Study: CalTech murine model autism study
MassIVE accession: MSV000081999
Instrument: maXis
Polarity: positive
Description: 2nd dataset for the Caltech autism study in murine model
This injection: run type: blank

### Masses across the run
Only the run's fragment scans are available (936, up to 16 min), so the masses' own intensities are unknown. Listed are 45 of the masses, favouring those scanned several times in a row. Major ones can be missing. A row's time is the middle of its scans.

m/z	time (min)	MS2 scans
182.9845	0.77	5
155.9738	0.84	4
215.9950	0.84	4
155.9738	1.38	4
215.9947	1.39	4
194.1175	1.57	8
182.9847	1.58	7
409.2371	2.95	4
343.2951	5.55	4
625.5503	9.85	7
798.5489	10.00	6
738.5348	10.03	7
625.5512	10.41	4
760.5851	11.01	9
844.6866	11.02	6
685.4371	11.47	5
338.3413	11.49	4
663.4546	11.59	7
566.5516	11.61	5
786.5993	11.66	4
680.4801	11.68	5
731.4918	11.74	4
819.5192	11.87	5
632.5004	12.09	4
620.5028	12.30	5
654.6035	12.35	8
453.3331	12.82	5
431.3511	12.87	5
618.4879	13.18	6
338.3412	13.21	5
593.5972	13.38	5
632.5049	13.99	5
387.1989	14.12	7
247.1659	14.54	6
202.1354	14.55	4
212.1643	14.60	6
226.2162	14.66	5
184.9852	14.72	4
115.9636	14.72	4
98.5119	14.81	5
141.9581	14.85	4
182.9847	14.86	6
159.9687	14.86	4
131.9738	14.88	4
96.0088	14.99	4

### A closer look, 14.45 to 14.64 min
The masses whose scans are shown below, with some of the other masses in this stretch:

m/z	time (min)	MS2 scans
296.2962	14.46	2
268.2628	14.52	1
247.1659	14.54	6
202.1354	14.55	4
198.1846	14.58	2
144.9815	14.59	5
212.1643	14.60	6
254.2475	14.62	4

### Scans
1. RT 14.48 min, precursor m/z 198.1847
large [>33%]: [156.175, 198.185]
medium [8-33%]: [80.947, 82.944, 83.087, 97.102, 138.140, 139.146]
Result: Ion C12H24NO+, likely [M+H]+ of C12H23NO; structure open. Estimated probability 0.82.
Candidates for C12H23NO [M+H]+, with the chance of each: N-dec-9-enylacetamide, C=CCCCCCCCCNC(C)=O: 0.34 | not listed: 0.66

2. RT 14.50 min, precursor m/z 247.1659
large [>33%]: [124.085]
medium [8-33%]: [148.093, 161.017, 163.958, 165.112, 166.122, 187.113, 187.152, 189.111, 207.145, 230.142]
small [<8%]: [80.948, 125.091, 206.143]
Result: Best ion formula, uncertain: C12H19N6+. A better scan would help confirm this. Some main peaks are unassigned, so the spectrum may be mixed.

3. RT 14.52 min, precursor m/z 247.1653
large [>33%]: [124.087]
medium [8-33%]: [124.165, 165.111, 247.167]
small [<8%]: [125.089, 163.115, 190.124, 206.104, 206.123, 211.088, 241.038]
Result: Best ion formula, uncertain: C12H19N6+. A better scan would help confirm this. Estimated probability 0.89.

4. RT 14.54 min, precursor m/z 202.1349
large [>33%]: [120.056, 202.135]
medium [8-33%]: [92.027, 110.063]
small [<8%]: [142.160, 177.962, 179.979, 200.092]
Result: Best ion formula, uncertain: C11H21ClN+. A better scan would help confirm this. Estimated probability 0.89.

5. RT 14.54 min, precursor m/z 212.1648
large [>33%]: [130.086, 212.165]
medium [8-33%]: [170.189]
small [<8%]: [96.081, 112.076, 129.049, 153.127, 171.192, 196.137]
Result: Ion C12H22NO2+, likely [M+H]+ of C12H21NO2; structure open. Estimated probability 0.84.
Candidates for C12H21NO2 [M+H]+, with the chance of each: 1-(cyclohexylamino)cyclopentane-1-carboxylic acid, O=C(O)C1(NC2CCCCC2)CCCC1: 0.14 | cyclohexyl piperidine-2-carboxylate, O=C(OC1CCCCC1)C1CCCCN1: 0.04 | cyclohexyl piperidine-1-carboxylate, O=C(OC1CCCCC1)N1CCCCC1: 0.04 | not listed: 0.78

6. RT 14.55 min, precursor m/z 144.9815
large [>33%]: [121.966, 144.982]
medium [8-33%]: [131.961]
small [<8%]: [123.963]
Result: Reads as inorganic or metal-containing ion. Estimated probability 0.80.

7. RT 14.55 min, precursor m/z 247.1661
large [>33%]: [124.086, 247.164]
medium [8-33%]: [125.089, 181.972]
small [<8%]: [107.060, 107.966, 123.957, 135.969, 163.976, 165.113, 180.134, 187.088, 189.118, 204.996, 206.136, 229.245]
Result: Best ion formula, uncertain: C12H19N6+. A better scan would help confirm this. Estimated probability 0.90.

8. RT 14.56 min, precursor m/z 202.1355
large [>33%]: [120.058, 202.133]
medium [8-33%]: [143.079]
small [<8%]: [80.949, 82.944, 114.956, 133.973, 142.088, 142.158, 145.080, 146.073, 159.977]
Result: Ion formula C11H21ClN+; adduct and structure open. A better scan would help confirm this. Estimated probability 0.92.

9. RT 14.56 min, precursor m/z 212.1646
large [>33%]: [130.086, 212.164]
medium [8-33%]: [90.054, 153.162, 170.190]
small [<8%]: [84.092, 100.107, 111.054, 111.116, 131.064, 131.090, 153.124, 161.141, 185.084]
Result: Ion C12H22NO2+, likely [M+H]+ of C12H21NO2; structure open. A better scan would help confirm this. Estimated probability 0.81.
Candidates for C12H21NO2 [M+H]+, with the chance of each: 1-(cyclohexylamino)cyclopentane-1-carboxylic acid, O=C(O)C1(NC2CCCCC2)CCCC1: 0.13 | cyclohexyl piperidine-2-carboxylate, O=C(OC1CCCCC1)C1CCCCN1: 0.04 | cyclohexyl piperidine-1-carboxylate, O=C(OC1CCCCC1)N1CCCCC1: 0.03 | not listed: 0.80

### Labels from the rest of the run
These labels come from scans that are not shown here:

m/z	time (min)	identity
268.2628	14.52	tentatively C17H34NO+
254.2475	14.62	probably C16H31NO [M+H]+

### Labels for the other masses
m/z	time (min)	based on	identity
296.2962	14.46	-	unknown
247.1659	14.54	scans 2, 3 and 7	tentatively C12H19N6+ (the spectrum may be mixed)
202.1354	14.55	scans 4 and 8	tentatively C11H21ClN+
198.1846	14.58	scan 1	probably C12H23NO [M+H]+
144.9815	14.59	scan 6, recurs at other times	probably an inorganic or metal-containing ion (perhaps background, or a peak's tail)
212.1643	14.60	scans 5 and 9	probably C12H21NO2 [M+H]+